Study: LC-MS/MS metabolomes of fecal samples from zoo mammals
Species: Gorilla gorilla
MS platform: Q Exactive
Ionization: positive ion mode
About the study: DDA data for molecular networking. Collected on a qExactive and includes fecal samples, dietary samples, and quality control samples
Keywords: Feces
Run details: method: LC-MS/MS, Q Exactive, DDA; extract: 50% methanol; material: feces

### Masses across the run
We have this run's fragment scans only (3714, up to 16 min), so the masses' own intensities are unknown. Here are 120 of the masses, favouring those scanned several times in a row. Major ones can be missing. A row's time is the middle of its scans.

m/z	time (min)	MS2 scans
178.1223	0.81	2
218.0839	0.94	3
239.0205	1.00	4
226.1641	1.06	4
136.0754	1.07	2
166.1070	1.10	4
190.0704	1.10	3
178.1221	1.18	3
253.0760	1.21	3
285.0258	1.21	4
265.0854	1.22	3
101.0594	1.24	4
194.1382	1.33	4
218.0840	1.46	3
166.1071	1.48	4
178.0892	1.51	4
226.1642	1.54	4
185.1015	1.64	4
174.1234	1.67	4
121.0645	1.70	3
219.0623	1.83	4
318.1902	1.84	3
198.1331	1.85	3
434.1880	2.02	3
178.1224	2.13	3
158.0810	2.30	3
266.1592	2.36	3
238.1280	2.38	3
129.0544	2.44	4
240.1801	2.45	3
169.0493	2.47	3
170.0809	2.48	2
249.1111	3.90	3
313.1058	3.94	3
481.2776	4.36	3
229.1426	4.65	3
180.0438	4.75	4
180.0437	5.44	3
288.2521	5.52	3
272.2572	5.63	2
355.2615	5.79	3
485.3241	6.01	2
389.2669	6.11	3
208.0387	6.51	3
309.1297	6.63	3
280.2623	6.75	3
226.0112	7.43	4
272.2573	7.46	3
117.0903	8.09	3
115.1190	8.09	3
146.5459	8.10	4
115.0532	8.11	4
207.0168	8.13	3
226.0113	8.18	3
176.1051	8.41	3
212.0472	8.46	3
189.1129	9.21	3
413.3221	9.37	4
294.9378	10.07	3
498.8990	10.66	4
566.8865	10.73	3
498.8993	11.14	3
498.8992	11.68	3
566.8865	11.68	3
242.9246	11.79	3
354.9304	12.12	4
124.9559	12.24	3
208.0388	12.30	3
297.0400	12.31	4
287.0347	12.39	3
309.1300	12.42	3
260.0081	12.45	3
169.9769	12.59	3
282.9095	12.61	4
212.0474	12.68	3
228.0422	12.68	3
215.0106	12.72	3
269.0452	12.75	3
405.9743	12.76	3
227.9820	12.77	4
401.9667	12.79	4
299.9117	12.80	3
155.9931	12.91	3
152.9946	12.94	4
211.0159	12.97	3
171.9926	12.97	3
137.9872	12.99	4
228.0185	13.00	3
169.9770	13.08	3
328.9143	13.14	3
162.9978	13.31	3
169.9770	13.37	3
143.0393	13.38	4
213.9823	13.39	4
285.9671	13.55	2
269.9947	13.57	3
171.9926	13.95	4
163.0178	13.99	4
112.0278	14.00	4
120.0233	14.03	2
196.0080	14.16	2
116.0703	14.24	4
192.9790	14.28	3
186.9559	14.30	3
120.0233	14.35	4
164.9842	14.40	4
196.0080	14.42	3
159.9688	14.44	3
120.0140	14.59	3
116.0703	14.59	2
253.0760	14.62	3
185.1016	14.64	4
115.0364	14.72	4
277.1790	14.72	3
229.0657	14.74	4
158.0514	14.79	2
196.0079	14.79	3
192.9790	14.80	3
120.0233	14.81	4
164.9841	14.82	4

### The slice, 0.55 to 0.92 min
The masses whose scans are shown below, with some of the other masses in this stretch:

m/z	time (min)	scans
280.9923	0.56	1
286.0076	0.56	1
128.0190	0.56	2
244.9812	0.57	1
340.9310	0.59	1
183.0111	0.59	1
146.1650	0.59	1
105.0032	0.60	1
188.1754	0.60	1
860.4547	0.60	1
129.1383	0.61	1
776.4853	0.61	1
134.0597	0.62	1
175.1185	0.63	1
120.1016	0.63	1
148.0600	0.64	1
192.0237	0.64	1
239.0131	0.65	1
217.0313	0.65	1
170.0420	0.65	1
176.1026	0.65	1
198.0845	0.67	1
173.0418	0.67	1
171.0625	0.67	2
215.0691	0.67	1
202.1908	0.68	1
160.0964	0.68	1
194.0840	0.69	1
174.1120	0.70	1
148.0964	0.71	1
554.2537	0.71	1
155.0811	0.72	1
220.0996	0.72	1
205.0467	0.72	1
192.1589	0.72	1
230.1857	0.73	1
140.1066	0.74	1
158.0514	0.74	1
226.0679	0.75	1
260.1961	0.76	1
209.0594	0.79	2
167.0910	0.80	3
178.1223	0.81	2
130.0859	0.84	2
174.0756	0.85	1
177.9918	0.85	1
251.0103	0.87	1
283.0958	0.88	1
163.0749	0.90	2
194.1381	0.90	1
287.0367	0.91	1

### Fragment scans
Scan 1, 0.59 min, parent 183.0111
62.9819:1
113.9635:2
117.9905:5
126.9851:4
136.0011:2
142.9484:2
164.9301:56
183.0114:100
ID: Reads as inorganic or metal-containing ion.

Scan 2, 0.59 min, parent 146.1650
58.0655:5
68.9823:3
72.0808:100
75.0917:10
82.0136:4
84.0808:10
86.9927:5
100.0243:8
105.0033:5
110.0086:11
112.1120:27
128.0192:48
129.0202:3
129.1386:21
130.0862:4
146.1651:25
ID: [M+H]+ of C7H19N3: spermidine, NCCCCNCCCN. Class: Organonitrogen compounds.
Peak assignments:
  146.1651 = C7H20N3+ precursor
  129.1386 = C7H17N2+ (loss of NH3)
  75.0917 = C3H11N2+ (loss of C4H9N)
  72.0808 = C4H10N+ from *CCCCN
  58.0655 = C3H8N+ (loss of C4H12N2)
Structure candidates for C7H19N3 [M+H]+, most likely first:
  spermidine, NCCCCNCCCN (91%)
  other (9%)

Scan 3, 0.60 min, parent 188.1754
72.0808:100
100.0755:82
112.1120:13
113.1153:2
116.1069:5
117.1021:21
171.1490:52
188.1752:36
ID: [M+H]+, C9H21N3O, CC(=O)NCCCNCCCCN, N1-Acetylspermidine [level 2]. (Organic acids and derivatives > Carboximidic acids and derivatives).
Peak assignments:
  188.1752 = C9H22N3O+ precursor
  171.1490 = C9H19N2O+ (loss of NH3)
  117.1021 = C5H13N2O+ from *NCCCNC(C)=O
  112.1120 = C7H14N+ (loss of C2H8N2O)
  100.0755 = C5H10NO+ from *CCCNC(C)=O
  72.0808 = C4H10N+ from *CCCCN

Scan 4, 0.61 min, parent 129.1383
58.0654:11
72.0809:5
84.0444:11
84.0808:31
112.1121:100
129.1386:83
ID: Elutes with scan 2, and the two masses fit one molecule, C7H19N3, as [M+H]+ there and [M+H-NH3]+ here. So this ion is probably C7H17N2+.
Peak assignments:
  129.1386 = C7H17N2+ precursor
  112.1121 = C7H14N+ (loss of NH3)
  84.0808 = C5H10N+ (loss of C2H7N)
  72.0809 = C4H10N+ (loss of C3H7N)
  58.0654 = C3H8N+ (loss of C4H9N)

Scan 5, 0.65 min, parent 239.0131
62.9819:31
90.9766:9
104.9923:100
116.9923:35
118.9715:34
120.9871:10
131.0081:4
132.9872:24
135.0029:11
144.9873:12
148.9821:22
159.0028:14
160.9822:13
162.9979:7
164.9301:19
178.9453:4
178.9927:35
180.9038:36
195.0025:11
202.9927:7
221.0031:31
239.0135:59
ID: Losses from the precursor: H2O to 221.0031, C2H4O2 to 178.9927, C6H8O6 to 62.9819.

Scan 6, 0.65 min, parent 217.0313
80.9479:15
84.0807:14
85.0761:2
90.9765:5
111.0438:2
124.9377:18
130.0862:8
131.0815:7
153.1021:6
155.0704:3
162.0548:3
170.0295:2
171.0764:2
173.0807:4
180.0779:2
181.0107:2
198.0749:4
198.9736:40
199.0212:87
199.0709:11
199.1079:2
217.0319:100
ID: Losses from the precursor: H2O to 199.0212.

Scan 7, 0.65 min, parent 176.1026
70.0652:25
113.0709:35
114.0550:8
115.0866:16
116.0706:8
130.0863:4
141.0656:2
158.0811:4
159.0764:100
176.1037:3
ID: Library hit: Citrulline; C6H13N3O3; [M+H]+; O=C(N)NCCCC(N)C(=O)O. (Carboxylic acids and derivatives).
Peak assignments:
  176.1037 = C6H14N3O3+ precursor
  159.0764 = C6H11N2O3+ (loss of NH3)
  141.0656 = C6H9N2O2+ (loss of H2O + NH3)
  116.0706 = C5H10NO2+ from *CCCC(N)C(=O)O
  115.0866 = C5H11N2O+ (loss of CH3NO2)
  114.0550 = C5H8NO2+ (loss of CH6N2O)
  113.0709 = C5H9N2O+ (loss of CH5NO2)
  70.0652 = C4H8N+

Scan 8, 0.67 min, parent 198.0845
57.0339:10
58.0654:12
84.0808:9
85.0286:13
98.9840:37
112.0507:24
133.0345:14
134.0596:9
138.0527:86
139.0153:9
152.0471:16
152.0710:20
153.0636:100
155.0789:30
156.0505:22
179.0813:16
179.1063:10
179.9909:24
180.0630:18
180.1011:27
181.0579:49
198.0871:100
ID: Appears at about the same time as scan 7, and together they fit one molecule, C6H13N3O3, as [M+H]+ there and [M+Na]+ here. From this scan alone: Losses from the precursor: NH3 to 181.0579, HNCO to 155.0789, CH3NO to 153.0636. Fragments with one fitting formula: 85.0286 C4H5O2+, 58.0654 C3H8N+, 57.0339 C3H5O+. Ranked ion formulas (unconfirmed): C6H13N3NaO3+ 0.49. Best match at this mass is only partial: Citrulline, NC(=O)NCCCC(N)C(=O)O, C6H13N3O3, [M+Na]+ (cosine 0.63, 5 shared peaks). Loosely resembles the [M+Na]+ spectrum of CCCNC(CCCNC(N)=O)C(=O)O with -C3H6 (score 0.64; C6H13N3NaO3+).

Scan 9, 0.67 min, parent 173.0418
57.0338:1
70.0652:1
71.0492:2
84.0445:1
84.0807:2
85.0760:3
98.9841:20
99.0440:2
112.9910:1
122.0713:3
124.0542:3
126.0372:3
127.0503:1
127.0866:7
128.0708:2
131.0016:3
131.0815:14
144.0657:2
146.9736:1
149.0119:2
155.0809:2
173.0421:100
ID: Fragments with one fitting formula: 127.0503 C5H7N2O2+, 71.0492 C4H7O+.

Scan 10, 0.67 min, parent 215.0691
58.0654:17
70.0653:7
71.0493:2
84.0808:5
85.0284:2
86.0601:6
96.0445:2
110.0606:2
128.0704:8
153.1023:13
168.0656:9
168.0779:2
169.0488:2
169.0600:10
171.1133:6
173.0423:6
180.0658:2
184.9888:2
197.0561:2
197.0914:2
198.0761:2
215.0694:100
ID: Fragments with one fitting formula: 110.0606 C6H8NO+, 96.0445 C5H6NO+, 86.0601 C4H8NO+, 85.0284 C4H5O2+, 84.0808 C5H10N+, 71.0493 C4H7O+, 70.0653 C4H8N+, 58.0654 C3H8N+.

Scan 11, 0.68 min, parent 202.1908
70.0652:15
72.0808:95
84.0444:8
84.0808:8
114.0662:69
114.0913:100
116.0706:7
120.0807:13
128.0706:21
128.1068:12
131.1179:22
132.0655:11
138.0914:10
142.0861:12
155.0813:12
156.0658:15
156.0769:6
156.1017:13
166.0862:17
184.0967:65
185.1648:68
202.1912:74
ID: Tentatively N-[4-(4-aminobutylamino)butyl]acetamide, CC(=O)NCCCCNCCCCN (C10H23N3O, [M+H]+). Class: Carboximidic acids and derivatives. This scan alone may not settle the call.
Peak assignments:
  202.1912 = C10H24N3O+ precursor
  185.1648 = C10H21N2O+ (loss of NH3)
  131.1179 = C6H15N2O+ (loss of C4H9N)
  128.1068 = C7H14NO+ (loss of C3H10N2)
  114.0913 = C6H12NO+ (loss of C4H12N2)
  84.0808 = C5H10N+
  84.0444 = C4H6NO+
  72.0808 = C4H10N+
  70.0652 = C4H8N+
Structure candidates for C10H23N3O [M+H]+, most likely first:
  N-[4-(4-aminobutylamino)butyl]acetamide, CC(=O)NCCCCNCCCCN (69%)
  other (31%)

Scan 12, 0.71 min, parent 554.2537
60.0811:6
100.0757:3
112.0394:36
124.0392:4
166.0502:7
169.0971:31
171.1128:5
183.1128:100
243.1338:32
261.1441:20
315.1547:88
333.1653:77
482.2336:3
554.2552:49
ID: Fragments with one fitting formula: 171.1128 C8H15N2O2+, 169.0971 C8H13N2O2+, 112.0394 C5H6NO2+, 60.0811 C3H10N+. Ranked ion formulas (unconfirmed): C22H40N3O13+ 0.44.

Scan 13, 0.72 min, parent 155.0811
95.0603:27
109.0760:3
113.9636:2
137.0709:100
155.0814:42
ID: Composition C7H11N2O2+; not identified further.
Peak assignments:
  155.0814 = C7H11N2O2+ precursor
  137.0709 = C7H9N2O+ (loss of H2O)
  95.0603 = C5H7N2+ (loss of C2H4O2)

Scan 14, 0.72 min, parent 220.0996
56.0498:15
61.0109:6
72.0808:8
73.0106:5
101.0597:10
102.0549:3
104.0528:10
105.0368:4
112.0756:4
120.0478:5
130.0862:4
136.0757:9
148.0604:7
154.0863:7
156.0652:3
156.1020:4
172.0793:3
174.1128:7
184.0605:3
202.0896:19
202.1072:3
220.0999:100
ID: C9H18NO3S+; most likely C9H17NO3S as [M+H]+. No structure assigned. Class: Carboxylic acids and derivatives.
Peak assignments:
  220.0999 = C9H18NO3S+ precursor
  202.0896 = C9H16NO2S+ (loss of H2O)
  174.1128 = C8H16NO3+ (loss of CH2S)
  172.0793 = C8H14NOS+ (loss of CH4O2)
  156.1020 = C8H14NO2+ (loss of CH4OS)
  156.0652 = C7H10NO3+
  154.0863 = C8H12NO2+
  136.0757 = C8H10NO+
  130.0862 = C6H12NO2+ (loss of C3H6OS)
  120.0478 = C4H10NOS+
  112.0756 = C6H10NO+
  105.0368 = C4H9OS+
  104.0528 = C4H10NS+
  102.0549 = C4H8NO2+
  101.0597 = C5H9O2+
  73.0106 = C3H5S+
  72.0808 = C4H10N+
  61.0109 = C2H5S+
  56.0498 = C3H6N+

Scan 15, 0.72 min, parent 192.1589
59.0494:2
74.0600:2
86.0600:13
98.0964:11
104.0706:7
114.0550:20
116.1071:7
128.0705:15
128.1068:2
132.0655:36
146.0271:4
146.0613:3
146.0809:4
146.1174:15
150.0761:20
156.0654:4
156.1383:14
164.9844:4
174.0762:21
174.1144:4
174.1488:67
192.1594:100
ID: [M+H]+ of C9H21NO3; a weak lead is Triisopropanolamine, CC(O)CN(CC(C)O)CC(C)O or something close to it.
Peak assignments:
  192.1594 = C9H22NO3+ precursor
  174.1488 = C9H20NO2+ (loss of H2O)
  156.1383 = C9H18NO+ (loss of 2 H2O)
  146.1174 = C7H16NO2+ (loss of C2H6O)
  116.1071 = C6H14NO+ (loss of C3H8O2)
  104.0706 = C4H10NO2+ (loss of C5H12O)
  98.0964 = C6H12N+
  86.0600 = C4H8NO+
Structure candidates for C9H21NO3 [M+H]+, most likely first:
  Triisopropanolamine, CC(O)CN(CC(C)O)CC(C)O (46%)
  other (54%)

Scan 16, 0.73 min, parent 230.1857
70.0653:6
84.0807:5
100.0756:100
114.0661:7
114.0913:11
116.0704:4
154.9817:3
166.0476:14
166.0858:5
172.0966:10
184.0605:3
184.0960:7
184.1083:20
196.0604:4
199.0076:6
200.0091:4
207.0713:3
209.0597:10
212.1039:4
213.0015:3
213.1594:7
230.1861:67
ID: Best ion formula, uncertain: C11H24N3O2+.
Peak assignments:
  230.1861 = C11H24N3O2+ precursor
  213.1594 = C11H21N2O2+ (loss of NH3)
  114.0913 = C6H12NO+
  114.0661 = C4H8N3O+
  100.0756 = C5H10NO+
  84.0807 = C5H10N+
  70.0653 = C4H8N+

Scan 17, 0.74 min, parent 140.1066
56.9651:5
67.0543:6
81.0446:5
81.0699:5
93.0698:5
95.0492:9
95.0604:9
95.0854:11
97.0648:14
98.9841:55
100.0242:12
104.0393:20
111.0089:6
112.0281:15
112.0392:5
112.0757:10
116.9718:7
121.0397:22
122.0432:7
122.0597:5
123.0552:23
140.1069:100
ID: Best ion formula, uncertain: C8H14NO+.

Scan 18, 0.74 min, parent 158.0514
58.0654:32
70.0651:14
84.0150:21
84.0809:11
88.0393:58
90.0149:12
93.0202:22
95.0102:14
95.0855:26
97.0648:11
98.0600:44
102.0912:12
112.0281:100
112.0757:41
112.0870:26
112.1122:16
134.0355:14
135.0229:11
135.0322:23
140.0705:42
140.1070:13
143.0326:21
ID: Fragments with one fitting formula: 112.0757 C6H10NO+, 98.0600 C5H8NO+, 97.0648 C6H9O+, 84.0809 C5H10N+.

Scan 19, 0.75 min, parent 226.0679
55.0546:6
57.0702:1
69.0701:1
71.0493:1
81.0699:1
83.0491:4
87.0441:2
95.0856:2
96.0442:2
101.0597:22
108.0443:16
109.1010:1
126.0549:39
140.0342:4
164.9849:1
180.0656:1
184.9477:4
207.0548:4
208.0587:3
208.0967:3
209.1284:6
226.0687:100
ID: Composition C8H13NNaO5+; not identified further. Another ion of the same compound would help confirm this.
Peak assignments:
  226.0687 = C8H13NNaO5+ precursor
  208.0587 = C8H11NNaO4+ (loss of H2O)
  140.0342 = C6H6NO3+
  126.0549 = C6H8NO2+
  108.0443 = C6H6NO+
  101.0597 = C5H9O2+
  96.0442 = C5H6NO+
  95.0856 = C7H11+
  87.0441 = C4H7O2+
  83.0491 = C5H7O+
  55.0546 = C4H7+

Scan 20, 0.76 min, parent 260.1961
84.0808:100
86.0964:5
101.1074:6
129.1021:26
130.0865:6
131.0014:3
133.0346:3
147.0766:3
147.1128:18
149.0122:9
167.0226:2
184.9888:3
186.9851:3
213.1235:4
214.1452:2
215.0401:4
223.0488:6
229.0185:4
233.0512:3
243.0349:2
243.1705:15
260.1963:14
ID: C12H25N3O3, [M+H]+: H-Lys-Leu-OH or an isomer (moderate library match). CC(C)CC(NC(=O)C(N)CCCCN)C(=O)O The isomer Lysyl-Isoleucine (CCC(C)C(NC(=O)C(N)CCCCN)C(=O)O) fits about as well. Belongs to Carboxylic acids and derivatives.
Peak assignments:
  260.1963 = C12H26N3O3+ precursor
  243.1705 = C12H23N2O3+ (loss of NH3)
  147.1128 = C6H15N2O2+
  147.0766 = C5H11N2O3+
  130.0865 = C6H12NO2+
  129.1021 = C6H13N2O+
  101.1074 = C5H13N2+
  86.0964 = C5H12N+
  84.0808 = C5H10N+

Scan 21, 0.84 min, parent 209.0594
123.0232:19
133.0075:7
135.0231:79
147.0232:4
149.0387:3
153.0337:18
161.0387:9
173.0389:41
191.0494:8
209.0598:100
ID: Reads as calcium adduct ion (CaC8H13N2O2+). This scan alone may not settle the call.

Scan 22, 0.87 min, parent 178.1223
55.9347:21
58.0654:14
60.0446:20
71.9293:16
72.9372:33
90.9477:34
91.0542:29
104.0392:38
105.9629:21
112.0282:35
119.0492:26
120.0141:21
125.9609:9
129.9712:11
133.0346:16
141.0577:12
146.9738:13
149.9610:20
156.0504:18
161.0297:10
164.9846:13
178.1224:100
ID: Composition C11H16NO+; not identified further. This scan alone may not settle the call. Some main peaks are unassigned, so the spectrum may be mixed.

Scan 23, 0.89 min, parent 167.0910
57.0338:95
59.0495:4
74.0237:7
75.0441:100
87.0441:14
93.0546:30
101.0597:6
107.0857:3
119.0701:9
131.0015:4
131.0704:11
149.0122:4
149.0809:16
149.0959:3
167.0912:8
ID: Likely Diglycerol, OCC(O)COCC(O)CO (C6H14O5, [M+H]+). Class: Glycerolipids.
Peak assignments:
  167.0912 = C6H15O5+ precursor
  149.0809 = C6H13O4+ (loss of H2O)
  131.0704 = C6H11O3+ (loss of 2 H2O)
  119.0701 = C5H11O3+ (loss of CH4O2)
  101.0597 = C5H9O2+
  93.0546 = C3H9O3+ (loss of C3H6O2)
  87.0441 = C4H7O2+
  75.0441 = C3H7O2+ (loss of C3H8O3)
  57.0338 = C3H5O+
Structure candidates for C6H14O5 [M+H]+, most likely first:
  Diglycerol, OCC(O)COCC(O)CO (75%)
  other (25%)

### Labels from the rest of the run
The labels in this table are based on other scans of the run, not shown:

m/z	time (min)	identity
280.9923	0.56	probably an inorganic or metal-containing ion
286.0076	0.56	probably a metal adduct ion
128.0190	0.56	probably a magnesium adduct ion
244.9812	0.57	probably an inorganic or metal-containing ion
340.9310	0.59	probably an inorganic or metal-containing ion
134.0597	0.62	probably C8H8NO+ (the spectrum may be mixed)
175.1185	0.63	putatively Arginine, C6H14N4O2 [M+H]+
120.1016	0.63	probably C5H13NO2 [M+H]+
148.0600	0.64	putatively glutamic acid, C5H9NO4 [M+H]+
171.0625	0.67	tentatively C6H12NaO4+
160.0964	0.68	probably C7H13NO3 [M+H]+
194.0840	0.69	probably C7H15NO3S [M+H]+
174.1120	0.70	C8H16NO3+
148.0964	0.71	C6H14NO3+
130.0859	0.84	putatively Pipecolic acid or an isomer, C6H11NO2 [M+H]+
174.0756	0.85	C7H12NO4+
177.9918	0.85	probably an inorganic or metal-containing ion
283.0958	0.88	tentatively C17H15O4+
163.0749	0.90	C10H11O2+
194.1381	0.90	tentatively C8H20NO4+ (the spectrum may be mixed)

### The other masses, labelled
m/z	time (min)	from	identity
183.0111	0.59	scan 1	probably an inorganic or metal-containing ion
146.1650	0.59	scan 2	spermidine, C7H19N3 [M+H]+
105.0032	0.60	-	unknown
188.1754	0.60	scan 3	putatively N1-Acetylspermidine, C9H21N3O [M+H]+
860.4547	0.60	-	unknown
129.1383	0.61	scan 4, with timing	probably [M+H-NH3]+ of the molecule that gives 146.1650 (spermidine)
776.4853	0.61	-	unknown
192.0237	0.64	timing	probably [M+2Na-H]+ of the molecule that gives 148.0600 (putatively glutamic acid)
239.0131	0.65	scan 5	unknown
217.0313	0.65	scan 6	unknown
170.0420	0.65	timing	probably [M+Na]+ of the molecule that gives 148.0600 (putatively glutamic acid)
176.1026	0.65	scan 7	putatively Citrulline, C6H13N3O3 [M+H]+
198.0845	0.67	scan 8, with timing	probably [M+Na]+ of the molecule that gives 176.1026 (putatively Citrulline)
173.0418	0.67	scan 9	unknown
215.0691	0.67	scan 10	unknown
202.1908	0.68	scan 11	tentatively N-[4-(4-aminobutylamino)butyl]acetamide, C10H23N3O [M+H]+
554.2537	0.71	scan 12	unknown
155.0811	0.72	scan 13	C7H11N2O2+
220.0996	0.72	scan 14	probably C9H17NO3S [M+H]+
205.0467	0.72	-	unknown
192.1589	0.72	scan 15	tentatively Triisopropanolamine or an isomer, C9H21NO3 [M+H]+, usually a lab contaminant
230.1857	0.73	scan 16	tentatively C11H24N3O2+
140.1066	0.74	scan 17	tentatively C8H14NO+
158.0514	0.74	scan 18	unknown
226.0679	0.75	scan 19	probably C8H13NNaO5+
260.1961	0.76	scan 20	tentatively H-Lys-Leu-OH or an isomer, C12H25N3O3 [M+H]+
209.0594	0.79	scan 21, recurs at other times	probably a calcium adduct ion (perhaps background, or a peak's tail)
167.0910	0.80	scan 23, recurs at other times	likely Diglycerol, C6H14O5 [M+H]+ (perhaps background, or a peak's tail)
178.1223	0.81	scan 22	probably C11H16NO+ (the spectrum may be mixed)
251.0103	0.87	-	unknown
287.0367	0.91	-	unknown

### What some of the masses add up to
- At 0.59 min, 2 masses probably come from one molecule, spermidine (C7H19N3): 146.1650 [M+H]+ and 129.1383 [M+H-NH3]+.
- At 0.64 min, 3 masses probably come from one molecule, putatively glutamic acid (C5H9NO4): 148.0600 [M+H]+, 170.0420 [M+Na]+ and 192.0237 [M+2Na-H]+.
- At 0.65 min, 2 masses probably come from one molecule, putatively Citrulline (C6H13N3O3): 176.1026 [M+H]+ and 198.0845 [M+Na]+.